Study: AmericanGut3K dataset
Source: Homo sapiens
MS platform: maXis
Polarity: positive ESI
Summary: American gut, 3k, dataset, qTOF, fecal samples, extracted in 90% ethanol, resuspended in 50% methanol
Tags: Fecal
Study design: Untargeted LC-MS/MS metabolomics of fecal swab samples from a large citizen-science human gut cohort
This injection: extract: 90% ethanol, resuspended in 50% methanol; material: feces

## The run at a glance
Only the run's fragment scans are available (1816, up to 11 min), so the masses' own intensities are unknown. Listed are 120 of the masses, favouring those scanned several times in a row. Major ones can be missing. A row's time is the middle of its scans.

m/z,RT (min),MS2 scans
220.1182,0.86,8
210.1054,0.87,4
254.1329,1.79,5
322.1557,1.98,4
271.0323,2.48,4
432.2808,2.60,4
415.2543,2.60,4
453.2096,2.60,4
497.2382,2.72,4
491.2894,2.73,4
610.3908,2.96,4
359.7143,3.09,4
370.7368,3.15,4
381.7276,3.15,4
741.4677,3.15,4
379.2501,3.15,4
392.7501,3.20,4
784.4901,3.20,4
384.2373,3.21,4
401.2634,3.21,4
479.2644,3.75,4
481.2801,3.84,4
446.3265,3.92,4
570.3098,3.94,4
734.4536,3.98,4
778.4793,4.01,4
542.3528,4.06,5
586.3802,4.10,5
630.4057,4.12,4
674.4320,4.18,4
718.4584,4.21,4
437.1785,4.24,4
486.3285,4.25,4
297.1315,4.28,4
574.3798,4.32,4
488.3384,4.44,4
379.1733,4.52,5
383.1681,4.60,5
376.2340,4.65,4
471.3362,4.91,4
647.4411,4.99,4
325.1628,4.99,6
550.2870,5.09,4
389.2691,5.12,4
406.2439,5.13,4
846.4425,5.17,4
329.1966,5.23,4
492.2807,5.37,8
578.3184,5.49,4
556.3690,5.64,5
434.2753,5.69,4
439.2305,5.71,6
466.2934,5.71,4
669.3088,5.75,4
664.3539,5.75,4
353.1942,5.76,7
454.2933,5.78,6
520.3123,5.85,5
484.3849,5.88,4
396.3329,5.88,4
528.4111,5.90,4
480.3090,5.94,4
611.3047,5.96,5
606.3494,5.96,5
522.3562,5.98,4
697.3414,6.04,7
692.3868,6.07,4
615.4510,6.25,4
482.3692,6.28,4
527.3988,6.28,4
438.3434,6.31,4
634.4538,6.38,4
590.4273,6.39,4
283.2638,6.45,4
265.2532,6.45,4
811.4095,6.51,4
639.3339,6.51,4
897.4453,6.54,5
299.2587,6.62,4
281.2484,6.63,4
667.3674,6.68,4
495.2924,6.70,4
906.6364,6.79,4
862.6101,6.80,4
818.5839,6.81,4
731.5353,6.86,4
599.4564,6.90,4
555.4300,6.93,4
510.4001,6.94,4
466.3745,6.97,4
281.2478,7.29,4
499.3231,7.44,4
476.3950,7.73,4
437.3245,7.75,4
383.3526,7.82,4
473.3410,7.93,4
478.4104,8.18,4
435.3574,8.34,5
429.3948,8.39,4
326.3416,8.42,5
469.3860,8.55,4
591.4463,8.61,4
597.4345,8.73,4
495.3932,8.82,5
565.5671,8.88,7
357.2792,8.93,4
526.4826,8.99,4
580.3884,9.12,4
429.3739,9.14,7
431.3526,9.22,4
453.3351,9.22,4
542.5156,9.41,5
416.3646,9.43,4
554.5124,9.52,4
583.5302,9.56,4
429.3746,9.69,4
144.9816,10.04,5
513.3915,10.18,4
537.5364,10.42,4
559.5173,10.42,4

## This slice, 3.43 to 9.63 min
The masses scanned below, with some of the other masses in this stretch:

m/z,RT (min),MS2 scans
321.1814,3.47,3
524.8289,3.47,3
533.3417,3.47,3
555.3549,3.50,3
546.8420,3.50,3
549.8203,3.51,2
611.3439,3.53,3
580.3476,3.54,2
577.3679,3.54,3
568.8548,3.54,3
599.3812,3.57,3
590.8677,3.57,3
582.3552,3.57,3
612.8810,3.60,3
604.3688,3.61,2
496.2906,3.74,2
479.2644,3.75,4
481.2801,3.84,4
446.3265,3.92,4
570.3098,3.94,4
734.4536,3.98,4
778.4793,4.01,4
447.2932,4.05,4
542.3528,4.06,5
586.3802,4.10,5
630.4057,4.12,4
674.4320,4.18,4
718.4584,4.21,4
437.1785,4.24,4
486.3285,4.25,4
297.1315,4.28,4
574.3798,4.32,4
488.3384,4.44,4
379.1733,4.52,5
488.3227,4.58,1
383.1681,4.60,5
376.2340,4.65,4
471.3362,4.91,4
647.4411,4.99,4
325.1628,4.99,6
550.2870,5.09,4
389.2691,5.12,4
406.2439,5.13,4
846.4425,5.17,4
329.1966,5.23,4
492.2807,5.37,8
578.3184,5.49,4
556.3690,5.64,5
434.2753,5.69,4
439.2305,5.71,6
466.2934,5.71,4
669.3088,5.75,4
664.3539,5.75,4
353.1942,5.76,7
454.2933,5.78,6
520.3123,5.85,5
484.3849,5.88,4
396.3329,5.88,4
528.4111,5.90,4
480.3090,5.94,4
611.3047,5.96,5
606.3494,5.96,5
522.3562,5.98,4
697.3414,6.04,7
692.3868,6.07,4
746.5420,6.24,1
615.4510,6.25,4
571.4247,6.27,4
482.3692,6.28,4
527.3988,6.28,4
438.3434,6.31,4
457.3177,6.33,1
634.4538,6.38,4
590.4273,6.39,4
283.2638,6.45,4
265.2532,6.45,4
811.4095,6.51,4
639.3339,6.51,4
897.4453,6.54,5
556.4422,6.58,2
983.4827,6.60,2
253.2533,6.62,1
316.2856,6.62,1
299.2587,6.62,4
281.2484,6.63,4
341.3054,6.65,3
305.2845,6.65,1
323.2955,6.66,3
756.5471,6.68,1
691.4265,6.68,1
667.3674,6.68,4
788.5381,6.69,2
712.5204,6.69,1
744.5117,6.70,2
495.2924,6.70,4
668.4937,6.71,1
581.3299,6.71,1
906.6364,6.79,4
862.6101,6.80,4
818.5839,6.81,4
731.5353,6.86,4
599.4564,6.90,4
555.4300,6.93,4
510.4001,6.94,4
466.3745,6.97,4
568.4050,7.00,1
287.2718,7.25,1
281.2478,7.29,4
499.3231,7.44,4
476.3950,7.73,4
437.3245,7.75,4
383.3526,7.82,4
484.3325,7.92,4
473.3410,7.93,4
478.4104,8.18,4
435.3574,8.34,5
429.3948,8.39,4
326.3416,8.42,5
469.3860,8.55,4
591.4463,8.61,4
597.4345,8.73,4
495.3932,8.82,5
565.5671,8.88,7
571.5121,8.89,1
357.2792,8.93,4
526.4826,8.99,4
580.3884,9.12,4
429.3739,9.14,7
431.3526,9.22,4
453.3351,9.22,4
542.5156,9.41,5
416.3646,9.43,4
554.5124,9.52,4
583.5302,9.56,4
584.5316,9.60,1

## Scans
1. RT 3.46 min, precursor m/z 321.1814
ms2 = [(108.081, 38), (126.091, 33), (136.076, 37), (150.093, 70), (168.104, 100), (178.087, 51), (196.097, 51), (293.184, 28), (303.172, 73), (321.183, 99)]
Ion C17H25N2O4+, likely [M+H]+ of C17H24N2O4; structure open.
Peak formulas, by exact mass: 321.183 = C17H25N2O4+ (precursor); 303.172 = C17H23N2O3+ loss of H2O; 293.184 = C16H25N2O3+ loss of CO; 196.097 = C10H14NO3+ loss of C7H11NO; 178.087 = C10H12NO2+ loss of C7H13NO2; 136.076 = C8H10NO+ loss of C9H15NO3; 126.091 = C7H12NO+ loss of C10H13NO3; 108.081 = C7H10N+

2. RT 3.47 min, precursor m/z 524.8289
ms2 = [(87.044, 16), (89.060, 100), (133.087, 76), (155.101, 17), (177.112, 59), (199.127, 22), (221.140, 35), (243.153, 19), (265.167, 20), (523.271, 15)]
Small ions: 89.060 C4H9O2+, 87.044 C4H7O2+.

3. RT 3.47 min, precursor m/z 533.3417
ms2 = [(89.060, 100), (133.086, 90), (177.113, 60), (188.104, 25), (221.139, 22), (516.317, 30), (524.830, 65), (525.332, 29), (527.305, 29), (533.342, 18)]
Small ions: 89.060 C4H9O2+.

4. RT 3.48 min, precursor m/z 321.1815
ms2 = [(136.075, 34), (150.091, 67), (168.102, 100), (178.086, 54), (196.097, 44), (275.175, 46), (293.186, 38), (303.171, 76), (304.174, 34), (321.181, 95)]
Ion C17H25N2O4+, likely [M+H]+ of C17H24N2O4; structure open.
Peak formulas, by exact mass: 321.181 = C17H25N2O4+ (precursor); 303.171 = C17H23N2O3+ loss of H2O; 293.186 = C16H25N2O3+ loss of CO; 275.175 = C16H23N2O2+ loss of CH2O2; 196.097 = C10H14NO3+ loss of C7H11NO; 178.086 = C10H12NO2+ loss of C7H13NO2; 168.102 = C9H14NO2+ loss of C8H11NO2; 150.091 = C9H12NO+ loss of C8H13NO3; 136.075 = C8H10NO+ loss of C9H15NO3

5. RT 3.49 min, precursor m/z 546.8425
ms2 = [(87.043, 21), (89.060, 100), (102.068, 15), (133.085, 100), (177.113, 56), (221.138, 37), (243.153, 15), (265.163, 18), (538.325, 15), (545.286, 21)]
Small ions: 89.060 C4H9O2+, 87.043 C4H7O2+.

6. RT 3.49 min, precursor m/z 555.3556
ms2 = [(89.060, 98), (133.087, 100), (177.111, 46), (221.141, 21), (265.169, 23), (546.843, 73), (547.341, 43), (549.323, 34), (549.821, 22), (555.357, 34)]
Best ion formula, uncertain: C30H51O9+. A better scan would help confirm this.

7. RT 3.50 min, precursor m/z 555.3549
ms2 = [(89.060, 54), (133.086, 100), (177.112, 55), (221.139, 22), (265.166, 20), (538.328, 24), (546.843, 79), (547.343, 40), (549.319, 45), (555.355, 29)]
Best ion formula, uncertain: C30H51O9+. A better scan would help confirm this.
Peak formulas, by exact mass: 555.355 = C30H51O9+ (precursor); 265.166 = C12H25O6+; 221.139 = C10H21O5+; 177.112 = C8H17O4+; 89.060 = C4H9O2+

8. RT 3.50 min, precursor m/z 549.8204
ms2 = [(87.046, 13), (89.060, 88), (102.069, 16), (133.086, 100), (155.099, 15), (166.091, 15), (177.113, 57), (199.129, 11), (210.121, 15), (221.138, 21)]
Small ions: 89.060 C4H9O2+.

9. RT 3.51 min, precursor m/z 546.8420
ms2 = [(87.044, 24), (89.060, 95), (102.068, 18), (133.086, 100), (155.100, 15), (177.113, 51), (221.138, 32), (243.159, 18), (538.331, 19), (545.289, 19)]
Small ions: 89.060 C4H9O2+, 87.044 C4H7O2+.

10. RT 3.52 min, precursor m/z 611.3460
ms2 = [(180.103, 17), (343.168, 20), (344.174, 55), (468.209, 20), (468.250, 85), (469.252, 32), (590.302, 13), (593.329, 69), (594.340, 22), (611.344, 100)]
Ion C33H47N4O7+, likely [M+H]+ of C33H46N4O7; structure open. Class: Tetrapyrroles and derivatives. A better scan would help confirm this.
Peak formulas, by exact mass: 611.344 = C33H47N4O7+ (precursor); 594.340 = C33H46N4O6+•; 593.329 = C33H45N4O6+ loss of H2O; 468.209 = C25H30N3O6+ loss of C8H17NO; 344.174 = C22H22N3O+; 343.168 = C24H23O2+

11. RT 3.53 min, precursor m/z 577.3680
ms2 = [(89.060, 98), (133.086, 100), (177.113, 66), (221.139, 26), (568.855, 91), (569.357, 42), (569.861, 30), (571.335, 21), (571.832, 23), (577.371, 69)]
Small ions: 89.060 C4H9O2+.

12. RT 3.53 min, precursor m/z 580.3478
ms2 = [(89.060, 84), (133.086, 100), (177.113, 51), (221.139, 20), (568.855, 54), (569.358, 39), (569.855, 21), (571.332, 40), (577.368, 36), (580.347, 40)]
Small ions: 89.060 C4H9O2+.

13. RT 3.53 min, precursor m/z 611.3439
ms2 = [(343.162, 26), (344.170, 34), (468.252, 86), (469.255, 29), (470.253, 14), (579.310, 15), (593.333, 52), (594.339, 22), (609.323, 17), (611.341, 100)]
Ion C33H47N4O7+, likely [M+H]+ of C33H46N4O7; structure open. Class: Tetrapyrroles and derivatives.
Structure candidates for C33H46N4O7 [M+H]+, most likely first: CCC1C(C=C2NC(Cc3[nH]c(CC4NC(=O)C(C(C)O)=C4C)c(C)c3CCC(=O)O)=C(CCC(=O)O)C2C)NC(=O)C1C, p=0.06; CC=C1C(O)NC(Cc2[nH]c(C=c3[nH]c(=C(O)C4NC(=O)C(C)C4CC)c(C)c3CCC(=O)O)c(CCC(=O)O)c2C)C1C, p=0.06; none of these, p=0.88
Peak formulas, by exact mass: 611.341 = C33H47N4O7+ (precursor); 593.333 = C33H45N4O6+ loss of H2O; 470.253 = C27H36NO6+ loss of C6H11N3O; 468.252 = C31H34NO3+; 344.170 = C16H26NO7+

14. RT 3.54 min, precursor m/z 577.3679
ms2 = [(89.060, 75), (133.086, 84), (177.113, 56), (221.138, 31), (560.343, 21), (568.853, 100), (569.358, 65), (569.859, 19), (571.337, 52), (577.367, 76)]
Small ions: 89.060 C4H9O2+.

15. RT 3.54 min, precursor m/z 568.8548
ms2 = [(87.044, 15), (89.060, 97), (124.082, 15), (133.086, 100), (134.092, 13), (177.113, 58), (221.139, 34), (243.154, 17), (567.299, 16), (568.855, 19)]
Small ions: 89.060 C4H9O2+, 87.044 C4H7O2+.

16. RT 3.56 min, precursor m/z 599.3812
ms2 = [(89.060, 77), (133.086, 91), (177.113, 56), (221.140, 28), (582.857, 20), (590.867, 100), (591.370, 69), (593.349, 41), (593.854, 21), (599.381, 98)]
Small ions: 89.060 C4H9O2+.

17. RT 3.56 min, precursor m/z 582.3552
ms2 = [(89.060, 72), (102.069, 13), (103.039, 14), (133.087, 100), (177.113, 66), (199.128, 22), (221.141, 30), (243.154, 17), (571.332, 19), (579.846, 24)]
Small ions: 103.039 C4H7O3+, 89.060 C4H9O2+.

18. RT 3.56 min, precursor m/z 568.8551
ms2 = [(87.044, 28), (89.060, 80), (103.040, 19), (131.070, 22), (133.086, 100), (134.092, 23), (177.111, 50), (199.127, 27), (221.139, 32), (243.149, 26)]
Small ions: 89.060 C4H9O2+, 87.044 C4H7O2+.

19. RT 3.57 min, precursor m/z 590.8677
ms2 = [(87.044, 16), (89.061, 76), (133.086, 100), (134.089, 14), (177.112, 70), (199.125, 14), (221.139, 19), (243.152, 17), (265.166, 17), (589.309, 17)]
Small ions: 89.061 C4H9O2+, 87.044 C4H7O2+.

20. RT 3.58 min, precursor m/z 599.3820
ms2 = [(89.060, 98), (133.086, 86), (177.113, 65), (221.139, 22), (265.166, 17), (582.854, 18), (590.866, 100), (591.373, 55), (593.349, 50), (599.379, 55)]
Small ions: 89.060 C4H9O2+.

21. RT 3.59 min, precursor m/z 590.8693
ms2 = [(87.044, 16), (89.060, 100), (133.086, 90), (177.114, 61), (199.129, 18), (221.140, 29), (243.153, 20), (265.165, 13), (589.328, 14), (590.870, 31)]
Small ions: 89.060 C4H9O2+, 87.044 C4H7O2+.

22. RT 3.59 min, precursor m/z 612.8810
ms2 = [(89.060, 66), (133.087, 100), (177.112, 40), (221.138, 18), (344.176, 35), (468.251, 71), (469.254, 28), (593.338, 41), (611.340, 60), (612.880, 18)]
Small ions: 89.060 C4H9O2+.

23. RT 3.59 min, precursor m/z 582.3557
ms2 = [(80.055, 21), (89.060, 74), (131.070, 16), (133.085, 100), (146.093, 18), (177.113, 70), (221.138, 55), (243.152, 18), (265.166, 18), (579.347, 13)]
Small ions: 131.070 C6H11O3+, 89.060 C4H9O2+.

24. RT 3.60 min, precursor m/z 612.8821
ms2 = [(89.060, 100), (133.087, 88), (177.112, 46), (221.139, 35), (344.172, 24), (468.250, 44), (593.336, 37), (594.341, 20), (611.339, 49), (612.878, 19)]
Small ions: 89.060 C4H9O2+.

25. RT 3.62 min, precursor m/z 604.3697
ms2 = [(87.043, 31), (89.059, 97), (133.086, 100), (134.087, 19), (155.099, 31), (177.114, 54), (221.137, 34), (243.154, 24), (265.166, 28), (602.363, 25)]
Best ion formula, uncertain: C30H54NO11+. A better scan would help confirm this.
Peak formulas, by exact mass: 265.166 = C15H23NO3+•; 221.137 = C10H21O5+; 177.114 = C11H15NO+•; 89.059 = C4H9O2+

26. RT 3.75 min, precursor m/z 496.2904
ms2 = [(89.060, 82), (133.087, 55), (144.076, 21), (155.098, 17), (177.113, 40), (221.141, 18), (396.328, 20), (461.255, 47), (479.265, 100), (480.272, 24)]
Losses from the precursor: NH3 to 479.265. Small ions: 144.076 C5H10N3O2+, 89.060 C4H9O2+.

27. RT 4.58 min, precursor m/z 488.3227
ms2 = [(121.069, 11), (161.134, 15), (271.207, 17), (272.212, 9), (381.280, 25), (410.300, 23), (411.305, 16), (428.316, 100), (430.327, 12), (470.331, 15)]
No confident match or formula.

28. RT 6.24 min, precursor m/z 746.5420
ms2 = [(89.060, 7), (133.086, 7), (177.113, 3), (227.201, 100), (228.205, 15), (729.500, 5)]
Small ions: 89.060 C4H9O2+.

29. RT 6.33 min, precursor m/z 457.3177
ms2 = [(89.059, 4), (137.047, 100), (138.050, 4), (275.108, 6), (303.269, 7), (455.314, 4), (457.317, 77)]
Best ion formula, uncertain: C26H41N4O3+.
Peak formulas, by exact mass: 457.317 = C26H41N4O3+ (precursor); 303.269 = C21H35O+ loss of C5H6N4O2; 137.047 = C7H7NO2+•

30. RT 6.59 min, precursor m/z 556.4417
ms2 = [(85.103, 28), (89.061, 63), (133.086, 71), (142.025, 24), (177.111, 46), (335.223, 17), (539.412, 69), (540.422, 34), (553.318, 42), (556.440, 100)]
Ion C28H62NO9+, likely [M+NH4]+ of C28H58O9; structure open.

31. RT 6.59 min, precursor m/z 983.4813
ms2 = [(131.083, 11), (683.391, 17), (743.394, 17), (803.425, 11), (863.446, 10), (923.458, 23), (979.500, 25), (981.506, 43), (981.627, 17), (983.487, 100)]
Best ion formula, uncertain: C47H76NaO20+.
Peak formulas, by exact mass: 983.487 = C47H76NaO20+ (precursor); 923.458 = C45H72NaO18+ loss of C2H4O2; 863.446 = C45H67O16+; 743.394 = C39H60NaO12+

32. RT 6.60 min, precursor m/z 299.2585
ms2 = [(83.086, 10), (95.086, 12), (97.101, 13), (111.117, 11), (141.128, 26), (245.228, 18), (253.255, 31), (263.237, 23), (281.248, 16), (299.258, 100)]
Ion C18H35O3+, likely [M+H]+ of C18H34O3; structure open.
Structure candidates for C18H34O3 [M+H]+, most likely first: 10-Oxooctadecanoic acid, CCCCCCCCC(=O)CCCCCCCCC(=O)O, p=0.26; FA 18:1+1O, CCCCCCCCC1OC1CCCCCCCC(=O)O, p=0.05; none of these, p=0.69
Peak formulas, by exact mass: 299.258 = C18H35O3+ (precursor); 281.248 = C18H33O2+ loss of H2O; 263.237 = C18H31O+ loss of 2 H2O; 141.128 = C9H17O+ loss of C9H18O2; 111.117 = C8H15+ loss of C10H20O3; 97.101 = C7H13+; 95.086 = C7H11+; 83.086 = C6H11+

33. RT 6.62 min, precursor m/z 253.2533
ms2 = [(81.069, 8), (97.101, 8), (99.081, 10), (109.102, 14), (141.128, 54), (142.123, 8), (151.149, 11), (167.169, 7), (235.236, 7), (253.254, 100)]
Small ions: 97.101 C7H13+, 81.069 C6H9+.

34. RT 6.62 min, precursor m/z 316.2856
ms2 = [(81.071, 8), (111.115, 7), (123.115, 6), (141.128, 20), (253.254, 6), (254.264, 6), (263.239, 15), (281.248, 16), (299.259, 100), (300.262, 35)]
Comes out with scan 32, and together they fit one molecule, C18H34O3, as [M+H]+ there and [M+NH4]+ here. From this scan alone: Losses from the precursor: NH3 to 299.259, H2O + NH3 to 281.248. Small ions: 141.128 C9H17O+.

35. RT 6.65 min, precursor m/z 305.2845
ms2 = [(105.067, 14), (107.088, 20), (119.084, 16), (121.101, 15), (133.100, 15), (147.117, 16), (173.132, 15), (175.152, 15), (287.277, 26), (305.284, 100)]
Composition C21H37O+; not identified further.

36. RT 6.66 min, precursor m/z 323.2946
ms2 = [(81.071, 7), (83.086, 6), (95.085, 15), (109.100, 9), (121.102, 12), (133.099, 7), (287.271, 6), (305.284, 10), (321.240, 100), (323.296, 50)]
Composition C21H39O2+; not identified further. A better scan would help confirm this.

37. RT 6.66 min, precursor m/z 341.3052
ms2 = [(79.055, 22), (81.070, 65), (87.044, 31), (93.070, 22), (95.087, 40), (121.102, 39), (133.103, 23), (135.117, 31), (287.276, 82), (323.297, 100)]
Composition C21H41O3+; not identified further. A better scan would help confirm this.

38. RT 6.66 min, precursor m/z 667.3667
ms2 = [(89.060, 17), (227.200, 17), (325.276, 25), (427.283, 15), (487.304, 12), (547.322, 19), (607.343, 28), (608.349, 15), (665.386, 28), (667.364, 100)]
Losses from the precursor: C2H4O2 to 607.343, C6H12O6 to 487.304. Small ions: 89.060 C4H9O2+.

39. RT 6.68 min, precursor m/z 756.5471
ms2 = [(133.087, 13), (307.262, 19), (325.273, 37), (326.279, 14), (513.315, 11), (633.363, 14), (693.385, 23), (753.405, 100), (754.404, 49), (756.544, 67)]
Best ion formula, uncertain: C38H78NO13+. A better scan would help confirm this. Some main peaks are unassigned, so the spectrum may be mixed.

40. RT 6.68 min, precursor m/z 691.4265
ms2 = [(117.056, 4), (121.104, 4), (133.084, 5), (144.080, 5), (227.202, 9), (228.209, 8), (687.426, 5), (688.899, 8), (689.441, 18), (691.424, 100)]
Best ion formula, uncertain: C33H64NaO13+. This ion alone may not settle the call.

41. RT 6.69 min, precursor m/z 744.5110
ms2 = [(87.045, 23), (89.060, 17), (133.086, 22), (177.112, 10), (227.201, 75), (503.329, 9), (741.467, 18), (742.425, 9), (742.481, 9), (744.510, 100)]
Tentatively CCCCCCCCCCCC(=O)OCCOCCOCCOCCOCCOCCOCCOCCOCCOCCOCCOC(C)=O or a related isomer (C36H70O14, [M+NH4]+). Class: Fatty Acyls. A better scan would help confirm this.
Peak formulas, by exact mass: 744.510 = C36H74NO14+ (precursor); 227.201 = C14H27O2+; 177.112 = C8H17O4+; 89.060 = C4H9O2+; 87.045 = C4H7O2+

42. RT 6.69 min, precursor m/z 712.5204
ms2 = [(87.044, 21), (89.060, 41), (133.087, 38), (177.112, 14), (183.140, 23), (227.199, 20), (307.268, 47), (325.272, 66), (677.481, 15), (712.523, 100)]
Best ion formula, uncertain: C36H74NO12+. A better scan would help confirm this.

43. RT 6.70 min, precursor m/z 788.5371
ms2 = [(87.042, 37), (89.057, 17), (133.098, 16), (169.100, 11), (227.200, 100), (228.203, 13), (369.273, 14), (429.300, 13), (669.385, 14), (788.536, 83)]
Composition C38H78NO15+; not identified further. A better scan would help confirm this.

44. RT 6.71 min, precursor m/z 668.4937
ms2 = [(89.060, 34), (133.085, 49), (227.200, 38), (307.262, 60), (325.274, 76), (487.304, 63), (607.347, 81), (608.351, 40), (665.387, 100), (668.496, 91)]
Best ion formula, uncertain: C34H70NO11+. The call may need more than this one scan.

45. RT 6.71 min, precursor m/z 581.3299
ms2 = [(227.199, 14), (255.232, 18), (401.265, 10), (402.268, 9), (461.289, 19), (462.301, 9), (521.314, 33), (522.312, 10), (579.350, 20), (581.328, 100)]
Best ion formula, uncertain: C31H49O10+. A better scan would help confirm this.

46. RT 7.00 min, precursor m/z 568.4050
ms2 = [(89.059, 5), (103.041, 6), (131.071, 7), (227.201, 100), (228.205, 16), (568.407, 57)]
Best ion formula, uncertain: C28H58NO10+. Class: Fatty Acyls.
Peak formulas, by exact mass: 568.407 = C28H58NO10+ (precursor); 227.201 = C14H27O2+; 131.071 = C6H11O3+; 89.059 = C4H9O2+

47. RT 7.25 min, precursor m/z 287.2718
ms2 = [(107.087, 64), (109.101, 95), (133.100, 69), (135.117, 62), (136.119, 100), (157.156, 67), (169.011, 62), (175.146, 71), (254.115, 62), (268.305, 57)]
Best ion formula, uncertain: C21H35+. A better scan would help confirm this.

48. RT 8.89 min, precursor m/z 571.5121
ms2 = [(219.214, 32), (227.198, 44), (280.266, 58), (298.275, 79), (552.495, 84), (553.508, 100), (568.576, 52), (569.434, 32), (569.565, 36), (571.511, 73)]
Best ion formula, uncertain: C34H68NO5+. The selected precursor is its M+1 isotope peak.

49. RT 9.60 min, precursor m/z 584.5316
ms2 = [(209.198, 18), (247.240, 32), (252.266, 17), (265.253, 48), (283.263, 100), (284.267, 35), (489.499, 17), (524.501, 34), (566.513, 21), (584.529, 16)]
Best ion formula, uncertain: C36H71O5+. The selected precursor is its M+1 isotope peak.

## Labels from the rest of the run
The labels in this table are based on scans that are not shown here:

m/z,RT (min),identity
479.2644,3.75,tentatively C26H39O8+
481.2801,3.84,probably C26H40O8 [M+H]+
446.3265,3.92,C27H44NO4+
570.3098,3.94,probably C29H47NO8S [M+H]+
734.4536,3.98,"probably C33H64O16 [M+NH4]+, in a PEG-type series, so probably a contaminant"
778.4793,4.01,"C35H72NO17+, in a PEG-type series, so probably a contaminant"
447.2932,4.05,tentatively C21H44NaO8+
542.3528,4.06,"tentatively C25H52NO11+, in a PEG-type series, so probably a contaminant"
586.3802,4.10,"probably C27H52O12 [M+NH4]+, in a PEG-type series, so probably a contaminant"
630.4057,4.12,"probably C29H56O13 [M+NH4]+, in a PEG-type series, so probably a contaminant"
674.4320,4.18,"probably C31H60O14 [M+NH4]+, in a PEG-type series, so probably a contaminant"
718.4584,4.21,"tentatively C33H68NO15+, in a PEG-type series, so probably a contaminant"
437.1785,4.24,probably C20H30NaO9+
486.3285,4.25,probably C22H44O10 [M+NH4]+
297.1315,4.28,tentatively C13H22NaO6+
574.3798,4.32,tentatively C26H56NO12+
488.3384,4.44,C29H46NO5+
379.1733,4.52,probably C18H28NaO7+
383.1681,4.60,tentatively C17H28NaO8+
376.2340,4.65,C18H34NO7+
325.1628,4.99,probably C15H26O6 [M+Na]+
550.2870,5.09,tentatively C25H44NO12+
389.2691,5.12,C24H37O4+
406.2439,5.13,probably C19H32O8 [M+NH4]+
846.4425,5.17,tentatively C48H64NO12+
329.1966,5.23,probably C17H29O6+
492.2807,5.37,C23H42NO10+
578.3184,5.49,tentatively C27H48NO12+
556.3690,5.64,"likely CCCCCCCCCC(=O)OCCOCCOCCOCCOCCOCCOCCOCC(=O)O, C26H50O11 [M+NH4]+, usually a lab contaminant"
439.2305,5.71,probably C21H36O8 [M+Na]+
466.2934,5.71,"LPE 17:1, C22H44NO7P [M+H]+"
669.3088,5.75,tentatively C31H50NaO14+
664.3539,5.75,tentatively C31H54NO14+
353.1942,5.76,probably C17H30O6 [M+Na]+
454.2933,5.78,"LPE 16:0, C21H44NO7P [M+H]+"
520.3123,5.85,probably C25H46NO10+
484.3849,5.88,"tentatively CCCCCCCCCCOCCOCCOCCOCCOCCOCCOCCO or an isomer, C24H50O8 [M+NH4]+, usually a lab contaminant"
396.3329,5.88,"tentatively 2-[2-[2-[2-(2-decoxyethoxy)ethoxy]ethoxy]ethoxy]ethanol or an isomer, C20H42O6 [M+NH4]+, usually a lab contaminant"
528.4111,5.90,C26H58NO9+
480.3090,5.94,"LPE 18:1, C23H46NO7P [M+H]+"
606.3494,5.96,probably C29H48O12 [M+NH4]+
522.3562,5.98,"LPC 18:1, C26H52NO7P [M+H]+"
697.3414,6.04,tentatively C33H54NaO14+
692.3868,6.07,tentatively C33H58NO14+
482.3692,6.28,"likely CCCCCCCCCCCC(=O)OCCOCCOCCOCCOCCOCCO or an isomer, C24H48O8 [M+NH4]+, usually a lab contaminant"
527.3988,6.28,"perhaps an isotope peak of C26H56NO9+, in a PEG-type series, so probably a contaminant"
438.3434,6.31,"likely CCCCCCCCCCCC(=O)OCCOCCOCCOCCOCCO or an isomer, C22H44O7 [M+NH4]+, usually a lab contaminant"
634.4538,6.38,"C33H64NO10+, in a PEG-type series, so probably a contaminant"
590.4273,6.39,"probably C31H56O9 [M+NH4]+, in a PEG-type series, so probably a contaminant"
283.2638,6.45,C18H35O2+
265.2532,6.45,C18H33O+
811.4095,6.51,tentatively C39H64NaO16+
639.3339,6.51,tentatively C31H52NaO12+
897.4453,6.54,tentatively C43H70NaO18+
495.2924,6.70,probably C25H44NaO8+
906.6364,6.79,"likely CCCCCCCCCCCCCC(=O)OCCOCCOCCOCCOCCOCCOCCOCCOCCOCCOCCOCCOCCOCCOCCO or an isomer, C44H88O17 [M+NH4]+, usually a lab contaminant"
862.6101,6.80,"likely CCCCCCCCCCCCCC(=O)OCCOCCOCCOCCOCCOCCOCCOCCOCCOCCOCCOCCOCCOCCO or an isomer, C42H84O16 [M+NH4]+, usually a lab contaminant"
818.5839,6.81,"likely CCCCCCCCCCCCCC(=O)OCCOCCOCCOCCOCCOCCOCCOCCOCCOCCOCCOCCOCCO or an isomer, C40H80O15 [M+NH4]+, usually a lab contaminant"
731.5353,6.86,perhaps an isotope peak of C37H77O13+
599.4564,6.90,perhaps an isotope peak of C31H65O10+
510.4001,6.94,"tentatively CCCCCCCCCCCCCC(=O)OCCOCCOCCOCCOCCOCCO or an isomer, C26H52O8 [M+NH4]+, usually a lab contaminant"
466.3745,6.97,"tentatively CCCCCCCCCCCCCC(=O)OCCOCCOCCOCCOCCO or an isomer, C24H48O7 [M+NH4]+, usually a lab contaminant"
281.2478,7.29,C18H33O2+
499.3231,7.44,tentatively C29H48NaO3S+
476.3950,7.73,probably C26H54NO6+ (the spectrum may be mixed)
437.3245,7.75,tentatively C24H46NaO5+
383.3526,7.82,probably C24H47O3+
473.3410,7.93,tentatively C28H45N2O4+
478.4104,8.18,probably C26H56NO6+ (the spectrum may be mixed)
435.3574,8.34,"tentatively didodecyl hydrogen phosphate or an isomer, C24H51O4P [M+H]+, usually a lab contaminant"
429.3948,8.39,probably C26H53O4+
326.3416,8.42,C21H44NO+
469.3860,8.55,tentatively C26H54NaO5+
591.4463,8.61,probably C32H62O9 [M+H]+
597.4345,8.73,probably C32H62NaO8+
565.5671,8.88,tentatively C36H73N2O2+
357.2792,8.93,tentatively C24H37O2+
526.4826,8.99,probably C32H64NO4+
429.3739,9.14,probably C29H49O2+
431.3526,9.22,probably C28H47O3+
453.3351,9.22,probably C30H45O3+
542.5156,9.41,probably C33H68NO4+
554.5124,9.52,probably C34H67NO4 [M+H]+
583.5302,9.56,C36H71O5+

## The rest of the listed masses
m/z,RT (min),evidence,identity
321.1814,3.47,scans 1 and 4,probably C17H24N2O4 [M+H]+
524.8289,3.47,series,"probably an ethoxylated polymer, one of a series with steps of C2H4O"
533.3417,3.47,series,"probably an ethoxylated polymer, one of a series with steps of C2H4O"
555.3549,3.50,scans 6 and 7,"tentatively C30H51O9+, in a PEG-type series, so probably a contaminant"
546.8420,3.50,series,"probably an ethoxylated polymer, one of a series with steps of C2H4O"
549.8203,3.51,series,"probably an ethoxylated polymer, one of a series with steps of C2H4O"
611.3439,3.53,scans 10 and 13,probably C33H46N4O7 [M+H]+
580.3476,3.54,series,"probably an ethoxylated polymer, one of a series with steps of C2H4O"
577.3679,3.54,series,"probably an ethoxylated polymer, one of a series with steps of C2H4O"
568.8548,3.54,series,"probably an ethoxylated polymer, one of a series with steps of C2H4O"
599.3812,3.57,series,"probably an ethoxylated polymer, one of a series with steps of C2H4O"
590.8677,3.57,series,"probably an ethoxylated polymer, one of a series with steps of C2H4O"
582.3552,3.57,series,"probably an ethoxylated polymer, one of a series with steps of C2H4O"
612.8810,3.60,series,"probably an ethoxylated polymer, one of a series with steps of C2H4O"
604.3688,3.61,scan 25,"tentatively C30H54NO11+, in a PEG-type series, so probably a contaminant"
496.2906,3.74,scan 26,no label
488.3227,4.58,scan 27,no label
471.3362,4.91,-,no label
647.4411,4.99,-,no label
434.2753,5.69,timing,probably [M+NH4]+ of the molecule that gives 439.2305 (C21H36O8)
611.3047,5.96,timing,probably [M+Na]+ of the molecule that gives 606.3494 (C29H48O12)
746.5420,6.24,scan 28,no label
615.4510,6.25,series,"probably an ethoxylated polymer, one of a series with steps of C2H4O"
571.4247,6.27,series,"probably an ethoxylated polymer, one of a series with steps of C2H4O"
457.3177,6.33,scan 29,tentatively C26H41N4O3+
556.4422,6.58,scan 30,probably C28H58O9 [M+NH4]+
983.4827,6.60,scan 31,tentatively C47H76NaO20+
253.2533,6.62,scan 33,no label
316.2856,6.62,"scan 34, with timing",probably [M+NH4]+ of the molecule that gives 299.2587 (C18H34O3)
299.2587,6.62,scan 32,probably C18H34O3 [M+H]+
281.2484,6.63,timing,probably [M+H-H2O]+ of the molecule that gives 299.2587 (C18H34O3)
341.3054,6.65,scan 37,probably C21H41O3+
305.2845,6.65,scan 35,probably C21H37O+
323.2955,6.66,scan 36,probably C21H39O2+
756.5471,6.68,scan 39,tentatively C38H78NO13+ (the spectrum may be mixed)
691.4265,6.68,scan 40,tentatively C33H64NaO13+
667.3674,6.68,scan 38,no label
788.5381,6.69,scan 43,probably C38H78NO15+
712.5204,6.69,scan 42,tentatively C36H74NO12+
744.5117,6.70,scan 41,"tentatively CCCCCCCCCCCC(=O)OCCOCCOCCOCCOCCOCCOCCOCCOCCOCCOCCOC(C)=O or an isomer, C36H70O14 [M+NH4]+, usually a lab contaminant"
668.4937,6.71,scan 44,tentatively C34H70NO11+
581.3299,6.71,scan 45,tentatively C31H49O10+
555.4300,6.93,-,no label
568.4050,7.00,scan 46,tentatively C28H58NO10+
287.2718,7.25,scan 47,tentatively C21H35+
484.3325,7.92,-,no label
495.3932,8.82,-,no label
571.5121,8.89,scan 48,perhaps an isotope peak of C34H68NO5+
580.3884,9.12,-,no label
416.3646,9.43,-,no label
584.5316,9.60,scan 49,perhaps an isotope peak of C36H71O5+

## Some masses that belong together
- At 5.71 min, 2 masses probably come from one molecule, C21H36O8: 439.2305 [M+Na]+ and 434.2753 [M+NH4]+.
- At 5.96 min, 2 masses probably come from one molecule, C29H48O12: 606.3494 [M+NH4]+ and 611.3047 [M+Na]+.
- At 6.62 min, 3 masses probably come from one molecule, C18H34O3: 299.2587 [M+H]+, 316.2856 [M+NH4]+ and 281.2484 [M+H-H2O]+.